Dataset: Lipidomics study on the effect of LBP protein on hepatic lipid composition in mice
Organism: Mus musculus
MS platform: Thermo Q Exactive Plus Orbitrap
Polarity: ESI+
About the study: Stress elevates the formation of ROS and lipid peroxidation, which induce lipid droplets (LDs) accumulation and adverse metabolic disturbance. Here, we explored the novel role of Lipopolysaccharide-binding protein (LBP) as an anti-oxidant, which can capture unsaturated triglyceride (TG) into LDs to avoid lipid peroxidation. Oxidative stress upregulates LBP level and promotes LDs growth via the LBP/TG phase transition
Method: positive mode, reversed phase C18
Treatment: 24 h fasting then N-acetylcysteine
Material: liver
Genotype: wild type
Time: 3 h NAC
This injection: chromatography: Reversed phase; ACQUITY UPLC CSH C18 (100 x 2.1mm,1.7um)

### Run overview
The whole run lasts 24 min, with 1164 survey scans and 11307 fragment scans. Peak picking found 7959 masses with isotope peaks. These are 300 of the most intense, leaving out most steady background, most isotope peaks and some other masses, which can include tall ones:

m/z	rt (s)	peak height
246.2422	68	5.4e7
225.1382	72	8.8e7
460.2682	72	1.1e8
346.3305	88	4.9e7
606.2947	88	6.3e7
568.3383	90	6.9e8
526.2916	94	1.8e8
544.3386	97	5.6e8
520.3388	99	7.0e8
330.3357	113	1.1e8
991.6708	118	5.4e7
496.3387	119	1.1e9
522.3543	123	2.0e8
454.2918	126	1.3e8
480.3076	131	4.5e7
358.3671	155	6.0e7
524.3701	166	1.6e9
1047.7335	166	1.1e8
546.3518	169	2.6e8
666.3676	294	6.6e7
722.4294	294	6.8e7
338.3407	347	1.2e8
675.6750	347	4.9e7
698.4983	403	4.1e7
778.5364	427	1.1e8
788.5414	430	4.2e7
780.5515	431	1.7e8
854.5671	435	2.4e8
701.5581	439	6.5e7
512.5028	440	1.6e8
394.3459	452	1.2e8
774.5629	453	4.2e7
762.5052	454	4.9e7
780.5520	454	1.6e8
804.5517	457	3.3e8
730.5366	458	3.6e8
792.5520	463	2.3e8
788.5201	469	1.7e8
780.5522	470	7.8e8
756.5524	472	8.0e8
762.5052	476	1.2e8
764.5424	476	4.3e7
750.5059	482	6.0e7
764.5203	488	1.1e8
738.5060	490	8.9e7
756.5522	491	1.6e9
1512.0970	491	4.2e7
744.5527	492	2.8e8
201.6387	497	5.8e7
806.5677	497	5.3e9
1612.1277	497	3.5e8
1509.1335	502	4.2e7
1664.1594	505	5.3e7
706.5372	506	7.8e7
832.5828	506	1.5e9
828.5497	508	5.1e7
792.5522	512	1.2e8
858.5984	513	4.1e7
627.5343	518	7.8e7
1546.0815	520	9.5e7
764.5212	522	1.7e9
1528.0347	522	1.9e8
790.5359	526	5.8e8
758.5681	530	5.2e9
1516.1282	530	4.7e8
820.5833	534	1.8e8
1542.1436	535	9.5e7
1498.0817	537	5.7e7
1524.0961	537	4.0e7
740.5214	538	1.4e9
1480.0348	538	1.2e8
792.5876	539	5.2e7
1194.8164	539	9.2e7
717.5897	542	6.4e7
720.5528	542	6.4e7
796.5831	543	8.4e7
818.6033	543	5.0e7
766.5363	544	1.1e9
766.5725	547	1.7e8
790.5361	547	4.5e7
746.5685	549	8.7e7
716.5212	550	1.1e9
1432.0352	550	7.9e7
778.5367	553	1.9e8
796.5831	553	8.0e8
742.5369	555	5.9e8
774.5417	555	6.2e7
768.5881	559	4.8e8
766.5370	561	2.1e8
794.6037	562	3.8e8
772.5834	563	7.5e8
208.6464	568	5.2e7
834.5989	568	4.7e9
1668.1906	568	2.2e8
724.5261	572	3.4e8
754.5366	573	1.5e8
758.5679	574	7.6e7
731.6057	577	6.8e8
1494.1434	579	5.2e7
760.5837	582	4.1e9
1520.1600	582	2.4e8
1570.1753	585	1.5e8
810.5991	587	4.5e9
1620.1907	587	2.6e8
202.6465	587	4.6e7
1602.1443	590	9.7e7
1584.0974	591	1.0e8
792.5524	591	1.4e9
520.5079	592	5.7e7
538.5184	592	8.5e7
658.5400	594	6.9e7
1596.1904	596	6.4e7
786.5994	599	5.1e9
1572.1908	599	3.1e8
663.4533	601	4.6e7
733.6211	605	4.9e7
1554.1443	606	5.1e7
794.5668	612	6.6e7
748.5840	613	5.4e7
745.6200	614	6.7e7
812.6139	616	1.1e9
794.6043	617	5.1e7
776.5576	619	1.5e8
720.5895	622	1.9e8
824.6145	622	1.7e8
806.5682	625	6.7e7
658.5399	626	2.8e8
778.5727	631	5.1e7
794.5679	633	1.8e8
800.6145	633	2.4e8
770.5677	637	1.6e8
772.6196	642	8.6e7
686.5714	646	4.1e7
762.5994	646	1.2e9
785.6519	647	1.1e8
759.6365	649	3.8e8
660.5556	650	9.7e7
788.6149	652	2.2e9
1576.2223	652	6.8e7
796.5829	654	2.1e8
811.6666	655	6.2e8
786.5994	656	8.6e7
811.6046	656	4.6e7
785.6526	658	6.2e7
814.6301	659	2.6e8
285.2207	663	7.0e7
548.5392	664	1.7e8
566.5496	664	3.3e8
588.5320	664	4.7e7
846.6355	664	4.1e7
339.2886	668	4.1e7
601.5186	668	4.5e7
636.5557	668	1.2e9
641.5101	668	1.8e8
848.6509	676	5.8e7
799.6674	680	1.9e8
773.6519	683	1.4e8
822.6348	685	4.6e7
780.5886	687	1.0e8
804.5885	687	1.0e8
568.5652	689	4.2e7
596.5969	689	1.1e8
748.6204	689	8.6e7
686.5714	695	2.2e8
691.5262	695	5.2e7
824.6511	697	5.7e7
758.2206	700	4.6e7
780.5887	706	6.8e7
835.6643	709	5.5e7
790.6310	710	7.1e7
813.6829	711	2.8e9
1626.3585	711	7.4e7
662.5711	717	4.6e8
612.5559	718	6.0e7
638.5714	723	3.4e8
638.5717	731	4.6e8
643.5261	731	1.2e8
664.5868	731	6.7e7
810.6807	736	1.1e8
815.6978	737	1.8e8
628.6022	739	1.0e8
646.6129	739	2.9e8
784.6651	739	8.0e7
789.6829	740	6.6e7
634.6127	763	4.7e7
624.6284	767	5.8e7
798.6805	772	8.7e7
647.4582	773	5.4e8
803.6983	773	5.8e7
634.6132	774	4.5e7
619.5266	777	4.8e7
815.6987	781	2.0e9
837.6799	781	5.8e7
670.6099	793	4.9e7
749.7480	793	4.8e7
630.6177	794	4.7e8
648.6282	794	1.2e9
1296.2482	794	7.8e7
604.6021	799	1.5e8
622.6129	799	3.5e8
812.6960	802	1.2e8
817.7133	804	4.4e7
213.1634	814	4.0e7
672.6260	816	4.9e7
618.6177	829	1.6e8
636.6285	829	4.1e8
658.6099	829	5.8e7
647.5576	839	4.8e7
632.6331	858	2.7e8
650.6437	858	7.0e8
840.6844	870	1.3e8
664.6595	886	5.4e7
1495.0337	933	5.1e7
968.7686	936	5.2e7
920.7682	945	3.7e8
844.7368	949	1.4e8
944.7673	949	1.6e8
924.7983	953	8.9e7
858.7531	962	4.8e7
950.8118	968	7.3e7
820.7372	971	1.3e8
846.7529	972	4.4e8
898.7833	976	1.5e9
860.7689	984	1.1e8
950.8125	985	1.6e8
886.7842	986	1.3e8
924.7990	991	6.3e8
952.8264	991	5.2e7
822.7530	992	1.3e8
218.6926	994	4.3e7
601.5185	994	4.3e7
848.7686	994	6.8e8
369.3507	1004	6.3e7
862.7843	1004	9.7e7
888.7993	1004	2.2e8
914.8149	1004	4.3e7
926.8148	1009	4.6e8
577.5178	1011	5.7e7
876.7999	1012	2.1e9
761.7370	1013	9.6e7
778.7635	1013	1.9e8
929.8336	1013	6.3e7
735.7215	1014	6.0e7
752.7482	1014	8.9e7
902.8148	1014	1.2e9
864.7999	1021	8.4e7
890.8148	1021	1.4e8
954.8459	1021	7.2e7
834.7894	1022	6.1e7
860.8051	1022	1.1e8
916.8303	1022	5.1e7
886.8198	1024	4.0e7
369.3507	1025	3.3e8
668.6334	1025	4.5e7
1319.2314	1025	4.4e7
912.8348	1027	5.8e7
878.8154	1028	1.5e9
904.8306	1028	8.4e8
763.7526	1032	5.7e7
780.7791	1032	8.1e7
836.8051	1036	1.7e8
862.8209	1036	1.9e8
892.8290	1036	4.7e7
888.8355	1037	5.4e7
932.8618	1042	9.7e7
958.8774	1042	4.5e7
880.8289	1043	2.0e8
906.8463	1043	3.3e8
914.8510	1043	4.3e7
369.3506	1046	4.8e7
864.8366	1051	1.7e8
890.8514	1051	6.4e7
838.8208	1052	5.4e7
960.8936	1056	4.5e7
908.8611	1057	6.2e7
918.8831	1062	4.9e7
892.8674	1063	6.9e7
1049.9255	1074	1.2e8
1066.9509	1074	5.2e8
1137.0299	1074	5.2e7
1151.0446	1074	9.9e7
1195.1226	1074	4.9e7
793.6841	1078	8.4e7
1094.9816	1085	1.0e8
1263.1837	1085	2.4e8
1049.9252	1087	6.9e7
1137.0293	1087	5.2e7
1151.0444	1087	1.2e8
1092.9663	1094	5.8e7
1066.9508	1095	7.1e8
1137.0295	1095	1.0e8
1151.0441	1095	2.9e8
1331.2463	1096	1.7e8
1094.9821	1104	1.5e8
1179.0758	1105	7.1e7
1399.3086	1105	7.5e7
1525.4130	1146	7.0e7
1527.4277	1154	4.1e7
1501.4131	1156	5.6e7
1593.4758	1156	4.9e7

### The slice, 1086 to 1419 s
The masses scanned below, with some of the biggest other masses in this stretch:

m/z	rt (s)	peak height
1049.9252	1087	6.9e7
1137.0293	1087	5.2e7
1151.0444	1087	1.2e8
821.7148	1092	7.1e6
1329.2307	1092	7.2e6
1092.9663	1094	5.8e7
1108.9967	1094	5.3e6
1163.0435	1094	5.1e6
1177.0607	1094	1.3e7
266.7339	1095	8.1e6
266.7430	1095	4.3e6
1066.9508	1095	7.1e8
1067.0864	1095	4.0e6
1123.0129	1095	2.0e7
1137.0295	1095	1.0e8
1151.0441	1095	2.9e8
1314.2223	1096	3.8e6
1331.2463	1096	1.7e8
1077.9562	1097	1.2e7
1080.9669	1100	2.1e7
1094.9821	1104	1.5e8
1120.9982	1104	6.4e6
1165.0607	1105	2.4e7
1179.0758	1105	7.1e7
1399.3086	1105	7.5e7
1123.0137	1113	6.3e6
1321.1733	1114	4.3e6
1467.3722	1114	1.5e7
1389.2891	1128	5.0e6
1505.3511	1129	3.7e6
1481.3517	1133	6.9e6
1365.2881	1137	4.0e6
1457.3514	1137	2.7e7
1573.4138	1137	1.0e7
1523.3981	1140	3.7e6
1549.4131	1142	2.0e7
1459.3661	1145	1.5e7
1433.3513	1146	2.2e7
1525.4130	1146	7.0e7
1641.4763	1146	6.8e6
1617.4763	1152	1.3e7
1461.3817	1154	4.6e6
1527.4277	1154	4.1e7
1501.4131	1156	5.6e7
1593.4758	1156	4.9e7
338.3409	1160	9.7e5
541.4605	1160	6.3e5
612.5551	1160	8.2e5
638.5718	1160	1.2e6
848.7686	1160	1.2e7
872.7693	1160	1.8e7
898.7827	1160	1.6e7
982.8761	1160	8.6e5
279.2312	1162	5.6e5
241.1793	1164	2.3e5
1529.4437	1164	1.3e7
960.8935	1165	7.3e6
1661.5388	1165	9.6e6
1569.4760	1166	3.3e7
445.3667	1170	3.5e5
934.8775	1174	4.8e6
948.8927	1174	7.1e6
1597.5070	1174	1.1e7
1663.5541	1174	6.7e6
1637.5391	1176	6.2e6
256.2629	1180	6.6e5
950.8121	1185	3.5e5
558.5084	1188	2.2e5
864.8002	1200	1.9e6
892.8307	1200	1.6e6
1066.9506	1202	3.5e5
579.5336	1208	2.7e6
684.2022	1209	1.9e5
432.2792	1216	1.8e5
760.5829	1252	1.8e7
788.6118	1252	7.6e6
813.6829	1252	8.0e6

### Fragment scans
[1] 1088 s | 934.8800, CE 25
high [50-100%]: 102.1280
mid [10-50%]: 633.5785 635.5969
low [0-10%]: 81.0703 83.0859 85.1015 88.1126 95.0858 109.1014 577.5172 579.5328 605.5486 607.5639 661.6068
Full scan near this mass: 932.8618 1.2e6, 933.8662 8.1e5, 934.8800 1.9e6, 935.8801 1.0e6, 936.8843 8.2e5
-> Ion formula C59H116NO6+; adduct and structure open. Confidence 0.98.
Fragment ions: 85.1015 = C6H13+ | 95.0858 = C7H11+ | 605.5486 = C39H73O4+ | 635.5969 = C41H79O4+

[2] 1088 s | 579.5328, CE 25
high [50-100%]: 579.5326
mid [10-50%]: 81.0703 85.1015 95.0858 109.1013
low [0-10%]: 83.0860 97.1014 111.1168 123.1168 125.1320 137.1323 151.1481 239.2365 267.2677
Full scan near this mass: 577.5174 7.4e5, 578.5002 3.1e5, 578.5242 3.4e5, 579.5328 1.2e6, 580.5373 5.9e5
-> Ion formula C37H71O4+; adduct and structure open. Confidence 0.99. Class: Glycerolipids.
Fragment ions: 81.0703 = C6H9+ | 83.0860 = C6H11+ | 85.1015 = C6H13+ | 95.0858 = C7H11+ | 97.1014 = C7H13+ | 109.1013 = C8H13+ | 111.1168 = C8H15+ | 123.1168 = C9H15+ | 125.1320 = C9H17+ | 137.1323 = C10H17+ | 151.1481 = C11H19+ | 239.2365 = C16H31O+ | 267.2677 = C18H35O+ | 579.5326 = precursor

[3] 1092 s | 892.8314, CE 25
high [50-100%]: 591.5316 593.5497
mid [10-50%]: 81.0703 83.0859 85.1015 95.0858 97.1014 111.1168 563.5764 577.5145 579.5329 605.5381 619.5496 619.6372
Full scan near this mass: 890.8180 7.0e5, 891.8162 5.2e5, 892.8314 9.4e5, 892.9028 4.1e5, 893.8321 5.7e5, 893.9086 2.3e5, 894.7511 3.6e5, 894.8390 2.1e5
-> Ion formula C56H110NO6+; adduct and structure open. Confidence 0.99.
Fragment ions: 81.0703 = C6H9+ | 83.0859 = C6H11+ | 85.1015 = C6H13+ | 95.0858 = C7H11+ | 97.1014 = C7H13+ | 111.1168 = C8H15+ | 563.5764 = C38H75O2+ | 593.5497 = C38H73O4+ | 605.5381 = C38H71NO4+• | 619.6372 = C42H83O2+

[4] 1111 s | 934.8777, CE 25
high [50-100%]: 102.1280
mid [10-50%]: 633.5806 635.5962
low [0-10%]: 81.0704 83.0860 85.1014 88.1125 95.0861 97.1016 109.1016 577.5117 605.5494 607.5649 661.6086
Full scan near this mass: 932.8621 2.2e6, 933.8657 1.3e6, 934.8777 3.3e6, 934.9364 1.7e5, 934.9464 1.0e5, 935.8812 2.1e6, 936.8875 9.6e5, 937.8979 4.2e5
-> Ion formula C59H116NO6+; adduct and structure open. Confidence 0.98.
Fragment ions: 605.5494 = C39H73O4+ | 607.5649 = C39H75O4+ | 633.5806 = C41H77O4+ | 635.5962 = C41H79O4+

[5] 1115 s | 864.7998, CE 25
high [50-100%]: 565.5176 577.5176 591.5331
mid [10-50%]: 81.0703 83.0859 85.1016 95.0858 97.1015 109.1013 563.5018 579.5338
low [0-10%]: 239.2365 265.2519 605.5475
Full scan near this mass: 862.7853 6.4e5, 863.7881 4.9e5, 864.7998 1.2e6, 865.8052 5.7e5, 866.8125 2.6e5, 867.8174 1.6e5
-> Level 3: TG 51:1 | C54H102O6 | [M+NH4]+.
Fragment ions: 81.0703 = C6H9+ | 83.0859 = C6H11+ | 85.1016 = C6H13+ | 95.0858 = C7H11+ | 97.1015 = C7H13+ | 109.1013 = C8H13+ | 239.2365 = C16H31O+ | 265.2519 = C18H33O+ | 563.5018 = C36H67O4+ | 565.5176 = C36H69O4+ | 577.5176 = C37H69O4+ | 579.5338 = C37H71O4+ | 591.5331 = C38H71O4+

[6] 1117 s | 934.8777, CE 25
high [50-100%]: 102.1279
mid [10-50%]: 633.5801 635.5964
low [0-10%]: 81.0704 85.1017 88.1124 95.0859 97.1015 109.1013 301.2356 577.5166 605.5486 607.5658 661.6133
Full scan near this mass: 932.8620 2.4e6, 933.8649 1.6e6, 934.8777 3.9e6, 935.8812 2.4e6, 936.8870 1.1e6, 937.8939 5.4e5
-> Ion formula C59H116NO6+; adduct and structure open. Confidence 0.98.
Fragment ions: 605.5486 = C39H73O4+ | 607.5658 = C39H75O4+ | 633.5801 = C41H77O4+ | 635.5964 = C41H79O4+ | 661.6133 = C43H81O4+

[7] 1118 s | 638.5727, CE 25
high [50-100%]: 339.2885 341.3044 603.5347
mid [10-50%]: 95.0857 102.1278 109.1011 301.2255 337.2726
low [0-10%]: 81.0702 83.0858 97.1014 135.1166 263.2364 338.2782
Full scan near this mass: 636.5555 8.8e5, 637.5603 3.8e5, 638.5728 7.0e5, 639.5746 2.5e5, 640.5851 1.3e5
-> Ion formula C39H76NO5+; adduct and structure open. Confidence 1.00.
Fragment ions: 81.0702 = C6H9+ | 83.0858 = C6H11+ | 95.0857 = C7H11+ | 97.1014 = C7H13+ | 109.1011 = C8H13+ | 135.1166 = C10H15+ | 263.2364 = C18H31O+ | 339.2885 = C21H39O3+ | 341.3044 = C21H41O3+ | 603.5347 = C39H71O4+ loss of H2O + NH3

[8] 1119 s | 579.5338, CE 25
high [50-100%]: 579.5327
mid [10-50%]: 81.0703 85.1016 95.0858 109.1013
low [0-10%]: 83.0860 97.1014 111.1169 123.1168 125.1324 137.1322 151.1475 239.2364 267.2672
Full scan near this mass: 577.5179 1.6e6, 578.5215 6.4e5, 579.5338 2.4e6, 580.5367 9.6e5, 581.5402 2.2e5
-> Ion formula C37H71O4+; adduct and structure open. Confidence 0.99.
Fragment ions: 81.0703 = C6H9+ | 83.0860 = C6H11+ | 85.1016 = C6H13+ | 95.0858 = C7H11+ | 97.1014 = C7H13+ | 109.1013 = C8H13+ | 111.1169 = C8H15+ | 123.1168 = C9H15+ | 125.1324 = C9H17+ | 137.1322 = C10H17+ | 151.1475 = C11H19+ | 239.2364 = C16H31O+ | 579.5327 = precursor

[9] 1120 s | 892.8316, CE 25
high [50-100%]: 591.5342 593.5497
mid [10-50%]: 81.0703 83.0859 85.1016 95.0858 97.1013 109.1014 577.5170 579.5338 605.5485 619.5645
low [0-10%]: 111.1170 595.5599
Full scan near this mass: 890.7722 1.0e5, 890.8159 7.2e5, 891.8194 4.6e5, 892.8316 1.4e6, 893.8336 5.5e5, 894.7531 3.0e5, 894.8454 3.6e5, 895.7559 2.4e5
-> [M+NH4]+ of TG 53:1, C56H106O6 (rule-based lipid annotation).
Fragment ions: 81.0703 = C6H9+ | 83.0859 = C6H11+ | 85.1016 = C6H13+ | 95.0858 = C7H11+ | 97.1013 = C7H13+ | 109.1014 = C8H13+ | 111.1170 = C8H15+ | 579.5338 = C37H71O4+ | 591.5342 = C38H71O4+ | 593.5497 = C38H73O4+ | 619.5645 = C40H75O4+

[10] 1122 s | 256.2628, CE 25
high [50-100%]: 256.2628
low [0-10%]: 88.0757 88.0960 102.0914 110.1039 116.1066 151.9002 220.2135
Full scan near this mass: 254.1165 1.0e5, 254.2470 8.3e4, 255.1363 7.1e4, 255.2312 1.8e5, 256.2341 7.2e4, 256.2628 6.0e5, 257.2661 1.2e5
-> Ion formula C16H34NO+; adduct and structure open. May be an in-source fragment. Confidence 1.00.
Fragment ions: 88.0757 = C4H10NO+ loss of C12H24 | 102.0914 = C5H12NO+ loss of C11H22 | 116.1066 = C6H14NO+ loss of C10H20 | 256.2628 = precursor

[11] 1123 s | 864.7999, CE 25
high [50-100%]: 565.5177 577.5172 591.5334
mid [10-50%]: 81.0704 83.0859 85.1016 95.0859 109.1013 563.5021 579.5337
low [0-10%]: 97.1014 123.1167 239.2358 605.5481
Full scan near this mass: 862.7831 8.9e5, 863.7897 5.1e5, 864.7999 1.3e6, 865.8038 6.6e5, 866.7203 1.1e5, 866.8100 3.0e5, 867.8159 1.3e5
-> [M+NH4]+ of TG 51:1, C54H102O6 (rule-based lipid annotation).
Fragment ions: 81.0704 = C6H9+ | 83.0859 = C6H11+ | 85.1016 = C6H13+ | 95.0859 = C7H11+ | 97.1014 = C7H13+ | 109.1013 = C8H13+ | 123.1167 = C9H15+ | 563.5021 = C36H67O4+ | 565.5177 = C36H69O4+ | 579.5337 = C37H71O4+ | 591.5334 = C38H71O4+

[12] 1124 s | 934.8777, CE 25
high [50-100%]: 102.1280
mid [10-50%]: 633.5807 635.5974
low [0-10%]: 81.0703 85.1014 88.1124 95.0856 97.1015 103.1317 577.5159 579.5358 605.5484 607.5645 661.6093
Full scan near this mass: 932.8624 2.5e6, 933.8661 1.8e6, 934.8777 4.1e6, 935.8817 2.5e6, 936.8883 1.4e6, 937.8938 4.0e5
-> Ion formula C59H116NO6+; adduct and structure open. Confidence 0.98.
Fragment ions: 607.5645 = C39H75O4+ | 633.5807 = C41H77O4+ | 635.5974 = C41H79O4+

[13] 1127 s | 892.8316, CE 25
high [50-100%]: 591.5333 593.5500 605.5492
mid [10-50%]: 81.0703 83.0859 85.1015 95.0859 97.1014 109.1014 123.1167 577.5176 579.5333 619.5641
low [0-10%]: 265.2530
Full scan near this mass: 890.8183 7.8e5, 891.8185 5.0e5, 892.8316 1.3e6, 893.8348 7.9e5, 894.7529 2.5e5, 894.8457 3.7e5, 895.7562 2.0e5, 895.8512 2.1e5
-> Lipid: TG 53:1 (C56H106O6, [M+NH4]+).
Fragment ions: 81.0703 = C6H9+ | 83.0859 = C6H11+ | 85.1015 = C6H13+ | 95.0859 = C7H11+ | 97.1014 = C7H13+ | 109.1014 = C8H13+ | 123.1167 = C9H15+ | 265.2530 = C18H33O+ | 577.5176 = C37H69O4+ | 579.5333 = C37H71O4+ | 591.5333 = C38H71O4+ | 593.5500 = C38H73O4+ | 605.5492 = C39H73O4+

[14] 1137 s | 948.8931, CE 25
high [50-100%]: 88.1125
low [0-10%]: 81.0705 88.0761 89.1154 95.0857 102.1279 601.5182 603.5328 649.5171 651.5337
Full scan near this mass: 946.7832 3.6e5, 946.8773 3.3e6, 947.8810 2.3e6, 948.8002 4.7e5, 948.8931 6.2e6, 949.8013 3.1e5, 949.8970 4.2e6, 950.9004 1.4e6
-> Ion formula C60H118NO6+; adduct and structure open. Confidence 0.96.

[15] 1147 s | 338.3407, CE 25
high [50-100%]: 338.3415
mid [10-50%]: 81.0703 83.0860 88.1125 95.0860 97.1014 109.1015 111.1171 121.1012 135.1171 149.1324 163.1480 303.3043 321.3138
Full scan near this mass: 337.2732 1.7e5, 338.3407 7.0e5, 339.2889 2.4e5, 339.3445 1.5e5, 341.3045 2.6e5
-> C22H44NO+; most likely C22H43NO as [M+H]+. No structure assigned. Confidence 0.96.
Fragment ions: 81.0703 = C6H9+ | 83.0860 = C6H11+ | 88.1125 = C5H14N+ | 95.0860 = C7H11+ | 97.1014 = C7H13+ | 109.1015 = C8H13+ | 111.1171 = C8H15+ | 121.1012 = C9H13+ | 135.1171 = C10H15+ | 149.1324 = C11H17+ | 163.1480 = C12H19+ | 303.3043 = C22H39+ loss of H2O + NH3 | 338.3415 = precursor

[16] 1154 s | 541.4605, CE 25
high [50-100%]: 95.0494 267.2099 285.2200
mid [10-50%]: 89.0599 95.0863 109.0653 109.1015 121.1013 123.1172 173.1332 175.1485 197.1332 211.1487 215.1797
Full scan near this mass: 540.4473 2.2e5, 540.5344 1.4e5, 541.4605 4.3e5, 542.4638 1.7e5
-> Ion formula C36H61O3+; adduct and structure open. Confidence 0.91.
Fragment ions: 95.0494 = C6H7O+ | 95.0863 = C7H11+ | 109.0653 = C7H9O+ | 109.1015 = C8H13+ | 121.1013 = C9H13+ | 123.1172 = C9H15+ | 173.1332 = C13H17+ | 175.1485 = C13H19+ | 197.1332 = C15H17+ | 211.1487 = C16H19+ | 215.1797 = C16H23+

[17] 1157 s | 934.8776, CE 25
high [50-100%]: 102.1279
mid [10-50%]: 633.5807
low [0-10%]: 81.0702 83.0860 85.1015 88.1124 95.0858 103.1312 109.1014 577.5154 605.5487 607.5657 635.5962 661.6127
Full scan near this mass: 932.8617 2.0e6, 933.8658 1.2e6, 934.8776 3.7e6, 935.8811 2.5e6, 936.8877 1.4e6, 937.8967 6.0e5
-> Ion formula C59H116NO6+; adduct and structure open. Confidence 0.98.
Fragment ions: 605.5487 = C39H73O4+ | 607.5657 = C39H75O4+ | 633.5807 = C41H77O4+ | 635.5962 = C41H79O4+ | 661.6127 = C43H81O4+

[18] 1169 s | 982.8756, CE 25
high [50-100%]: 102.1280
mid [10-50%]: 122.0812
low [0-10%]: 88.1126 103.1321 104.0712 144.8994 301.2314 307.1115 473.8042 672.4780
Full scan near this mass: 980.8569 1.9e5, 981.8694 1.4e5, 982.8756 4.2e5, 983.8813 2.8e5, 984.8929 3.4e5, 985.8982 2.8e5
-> Low-mass fragments fit 122.0812 C4H12NO3+, 102.1280 C6H16N+, 88.1126 C5H14N+.

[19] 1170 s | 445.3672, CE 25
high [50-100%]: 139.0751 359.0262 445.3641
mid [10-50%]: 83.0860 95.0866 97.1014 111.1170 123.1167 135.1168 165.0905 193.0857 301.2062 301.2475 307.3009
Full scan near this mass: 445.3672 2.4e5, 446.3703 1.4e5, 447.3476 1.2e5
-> Low-mass fragments fit 135.1168 C10H15+, 123.1167 C9H15+, 111.1170 C8H15+, 97.1014 C7H13+, 83.0860 C6H11+.

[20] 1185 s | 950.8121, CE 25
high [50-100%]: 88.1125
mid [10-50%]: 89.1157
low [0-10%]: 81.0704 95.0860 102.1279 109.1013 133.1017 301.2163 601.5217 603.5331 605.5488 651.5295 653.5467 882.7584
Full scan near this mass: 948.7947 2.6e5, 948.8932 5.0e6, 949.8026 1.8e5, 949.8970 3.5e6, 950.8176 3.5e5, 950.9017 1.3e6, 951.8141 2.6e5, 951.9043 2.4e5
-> Ion formula C61H108NO6+; adduct and structure open. This scan alone may not settle the call. Confidence 0.92. The spectrum may be mixed.

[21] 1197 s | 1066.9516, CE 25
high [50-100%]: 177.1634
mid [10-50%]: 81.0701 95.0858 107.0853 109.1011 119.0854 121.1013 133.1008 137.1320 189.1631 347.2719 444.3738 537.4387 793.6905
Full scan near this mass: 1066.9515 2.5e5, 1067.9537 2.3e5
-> Low-mass fragments fit 137.1320 C10H17+, 133.1008 C10H13+, 121.1013 C9H13+, 119.0854 C9H11+, 109.1011 C8H13+, 107.0853 C8H11+, 95.0858 C7H11+, 81.0701 C6H9+.

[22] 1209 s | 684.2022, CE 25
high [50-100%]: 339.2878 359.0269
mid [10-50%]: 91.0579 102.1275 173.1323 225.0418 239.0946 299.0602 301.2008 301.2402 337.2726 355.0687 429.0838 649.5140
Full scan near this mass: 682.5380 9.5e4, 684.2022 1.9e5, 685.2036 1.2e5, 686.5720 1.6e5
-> Reads as siloxane background ion. Confidence 0.95.

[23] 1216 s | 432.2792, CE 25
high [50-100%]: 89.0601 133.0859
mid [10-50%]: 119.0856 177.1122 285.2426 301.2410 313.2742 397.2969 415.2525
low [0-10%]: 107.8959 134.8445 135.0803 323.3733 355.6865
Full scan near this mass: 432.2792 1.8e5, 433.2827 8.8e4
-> Low-mass fragments fit 119.0856 C9H11+, 89.0601 C4H9O2+. Commonly read as 89.0601 (polyethylene glycol unit), though other structures fit.

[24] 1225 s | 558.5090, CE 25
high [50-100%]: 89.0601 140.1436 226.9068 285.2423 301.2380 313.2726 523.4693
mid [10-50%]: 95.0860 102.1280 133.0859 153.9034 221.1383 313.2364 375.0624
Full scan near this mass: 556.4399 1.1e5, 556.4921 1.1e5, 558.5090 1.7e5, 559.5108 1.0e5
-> Best ion formula, uncertain: C33H68NO5+. Confidence 0.76.
Fragment ions: 95.0860 = C7H11+ | 285.2423 = C17H33O3+ | 301.2380 = C17H33O4+

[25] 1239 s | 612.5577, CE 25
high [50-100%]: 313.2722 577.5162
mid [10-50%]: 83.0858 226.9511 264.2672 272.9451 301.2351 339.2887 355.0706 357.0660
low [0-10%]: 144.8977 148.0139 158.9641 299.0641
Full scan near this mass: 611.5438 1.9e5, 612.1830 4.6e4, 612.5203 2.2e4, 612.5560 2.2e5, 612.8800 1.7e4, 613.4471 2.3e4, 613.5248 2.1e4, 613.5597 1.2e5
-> Level 3: DG 16:0_18:1 | C37H70O5 | [M+NH4]+.
Fragment ions: 83.0858 = C6H11+ | 339.2887 = C21H39O3+

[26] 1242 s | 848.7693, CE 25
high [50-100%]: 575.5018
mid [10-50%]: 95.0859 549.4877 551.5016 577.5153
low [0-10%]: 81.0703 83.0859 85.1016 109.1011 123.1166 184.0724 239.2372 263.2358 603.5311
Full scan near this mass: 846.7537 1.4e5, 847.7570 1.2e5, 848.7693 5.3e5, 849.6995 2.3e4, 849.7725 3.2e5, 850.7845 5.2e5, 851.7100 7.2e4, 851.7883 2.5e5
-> triacylglycerol; TG 50:2; C53H98O6; [M+NH4]+.
Fragment ions: 81.0703 = C6H9+ | 83.0859 = C6H11+ | 85.1016 = C6H13+ | 95.0859 = C7H11+ | 109.1011 = C8H13+ | 123.1166 = C9H15+ | 239.2372 = C16H31O+ | 549.4877 = C35H65O4+ | 575.5018 = C37H67O4+

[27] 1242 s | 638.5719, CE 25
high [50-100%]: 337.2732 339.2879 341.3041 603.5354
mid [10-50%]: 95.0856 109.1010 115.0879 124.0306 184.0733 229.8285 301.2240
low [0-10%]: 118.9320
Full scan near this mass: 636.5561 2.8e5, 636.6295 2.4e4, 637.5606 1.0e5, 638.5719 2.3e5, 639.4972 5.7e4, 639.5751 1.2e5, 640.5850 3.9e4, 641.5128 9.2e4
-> DG 36:2, C39H72O5, [M+NH4]+; diacylglycerol by its class-specific fragments.
Fragment ions: 95.0856 = C7H11+ | 109.1010 = C8H13+ | 337.2732 = C21H37O3+ | 341.3041 = C21H41O3+ | 603.5354 = C39H71O4+ loss of H2O + NH3

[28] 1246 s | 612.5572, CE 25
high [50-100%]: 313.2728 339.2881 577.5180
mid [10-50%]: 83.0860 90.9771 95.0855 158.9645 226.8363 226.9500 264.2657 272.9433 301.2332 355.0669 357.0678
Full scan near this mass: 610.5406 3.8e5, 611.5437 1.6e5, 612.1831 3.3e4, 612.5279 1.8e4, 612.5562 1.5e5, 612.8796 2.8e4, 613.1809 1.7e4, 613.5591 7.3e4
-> Lipid: DG 16:0_18:1 (C37H70O5, [M+NH4]+). Chain lengths come from the fragments; sn-positions and double-bond positions are open.
Fragment ions: 83.0860 = C6H11+ | 95.0855 = C7H11+ | 577.5180 = C37H69O4+ loss of H2O + NH3

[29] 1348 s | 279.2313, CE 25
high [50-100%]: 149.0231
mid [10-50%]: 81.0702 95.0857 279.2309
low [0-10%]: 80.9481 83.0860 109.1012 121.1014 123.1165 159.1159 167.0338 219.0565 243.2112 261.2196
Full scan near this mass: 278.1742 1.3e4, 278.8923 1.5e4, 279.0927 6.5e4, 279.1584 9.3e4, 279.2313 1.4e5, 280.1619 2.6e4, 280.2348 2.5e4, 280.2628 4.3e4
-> Ion formula C18H31O2+; adduct and structure open. The spectrum may be mixed.

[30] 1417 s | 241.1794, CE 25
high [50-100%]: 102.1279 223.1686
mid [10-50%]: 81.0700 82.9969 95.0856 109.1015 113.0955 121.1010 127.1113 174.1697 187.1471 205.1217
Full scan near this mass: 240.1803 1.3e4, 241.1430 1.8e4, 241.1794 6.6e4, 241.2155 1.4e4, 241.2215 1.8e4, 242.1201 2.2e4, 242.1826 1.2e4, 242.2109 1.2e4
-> Ion formula C14H25O3+; adduct and structure open. Another ion of the same compound would help confirm this. Confidence 0.95.
Fragment ions: 81.0700 = C6H9+ loss of C8H16O3 | 95.0856 = C7H11+ loss of C7H14O3 | 109.1015 = C8H13+ loss of C6H12O3 | 113.0955 = C7H13O+ loss of C7H12O2 | 121.1010 = C9H13+ loss of C5H12O3 | 127.1113 = C8H15O+ loss of C6H10O2 | 223.1686 = C14H23O2+ loss of H2O

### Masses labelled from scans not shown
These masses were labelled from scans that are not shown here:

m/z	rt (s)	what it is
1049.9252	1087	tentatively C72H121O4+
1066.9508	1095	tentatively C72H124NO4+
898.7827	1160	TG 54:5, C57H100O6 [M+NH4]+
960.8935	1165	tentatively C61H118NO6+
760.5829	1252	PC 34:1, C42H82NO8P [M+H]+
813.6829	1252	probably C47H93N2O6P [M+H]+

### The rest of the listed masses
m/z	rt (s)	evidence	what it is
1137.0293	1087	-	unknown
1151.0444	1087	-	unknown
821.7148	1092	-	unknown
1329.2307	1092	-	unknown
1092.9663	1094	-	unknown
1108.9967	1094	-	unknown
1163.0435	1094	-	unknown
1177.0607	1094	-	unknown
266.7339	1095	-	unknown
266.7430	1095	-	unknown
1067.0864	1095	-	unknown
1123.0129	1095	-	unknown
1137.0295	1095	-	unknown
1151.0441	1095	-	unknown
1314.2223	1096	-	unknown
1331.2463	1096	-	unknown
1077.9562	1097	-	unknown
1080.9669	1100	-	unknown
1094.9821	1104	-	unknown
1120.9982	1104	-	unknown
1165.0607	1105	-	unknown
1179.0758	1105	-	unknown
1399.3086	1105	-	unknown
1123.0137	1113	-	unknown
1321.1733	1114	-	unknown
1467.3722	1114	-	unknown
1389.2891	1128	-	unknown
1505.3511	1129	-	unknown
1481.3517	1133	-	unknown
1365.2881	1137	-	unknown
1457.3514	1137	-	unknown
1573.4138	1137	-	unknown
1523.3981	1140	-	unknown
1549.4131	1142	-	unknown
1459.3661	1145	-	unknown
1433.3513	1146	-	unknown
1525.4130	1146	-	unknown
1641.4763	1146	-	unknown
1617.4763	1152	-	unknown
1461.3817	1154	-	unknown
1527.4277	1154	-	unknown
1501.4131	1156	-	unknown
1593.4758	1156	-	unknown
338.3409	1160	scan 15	probably C22H43NO [M+H]+
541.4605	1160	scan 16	C36H61O3+
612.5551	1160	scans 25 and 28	DG 16:0_18:1, C37H70O5 [M+NH4]+
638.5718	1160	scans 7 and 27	DG 36:2, C39H72O5 [M+NH4]+
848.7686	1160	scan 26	TG 50:2, C53H98O6 [M+NH4]+
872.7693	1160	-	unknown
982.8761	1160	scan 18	unknown
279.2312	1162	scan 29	probably C18H31O2+ (the spectrum may be mixed)
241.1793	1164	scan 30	probably C14H25O3+
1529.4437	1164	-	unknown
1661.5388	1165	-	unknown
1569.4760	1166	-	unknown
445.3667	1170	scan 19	unknown
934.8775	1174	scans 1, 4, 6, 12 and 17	C59H116NO6+
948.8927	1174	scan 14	C60H118NO6+
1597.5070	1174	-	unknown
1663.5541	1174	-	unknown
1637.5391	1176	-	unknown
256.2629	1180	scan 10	C16H34NO+
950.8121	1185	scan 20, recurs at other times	probably C61H108NO6+ (the spectrum may be mixed) (perhaps background, or a peak's tail)
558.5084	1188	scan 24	tentatively C33H68NO5+
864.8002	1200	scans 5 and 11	TG 51:1, C54H102O6 [M+NH4]+
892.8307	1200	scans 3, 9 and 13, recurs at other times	TG 53:1, C56H106O6 [M+NH4]+ (perhaps background, or a peak's tail)
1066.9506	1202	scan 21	unknown
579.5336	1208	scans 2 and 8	C37H71O4+
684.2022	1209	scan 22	probably a siloxane background ion
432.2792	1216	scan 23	unknown
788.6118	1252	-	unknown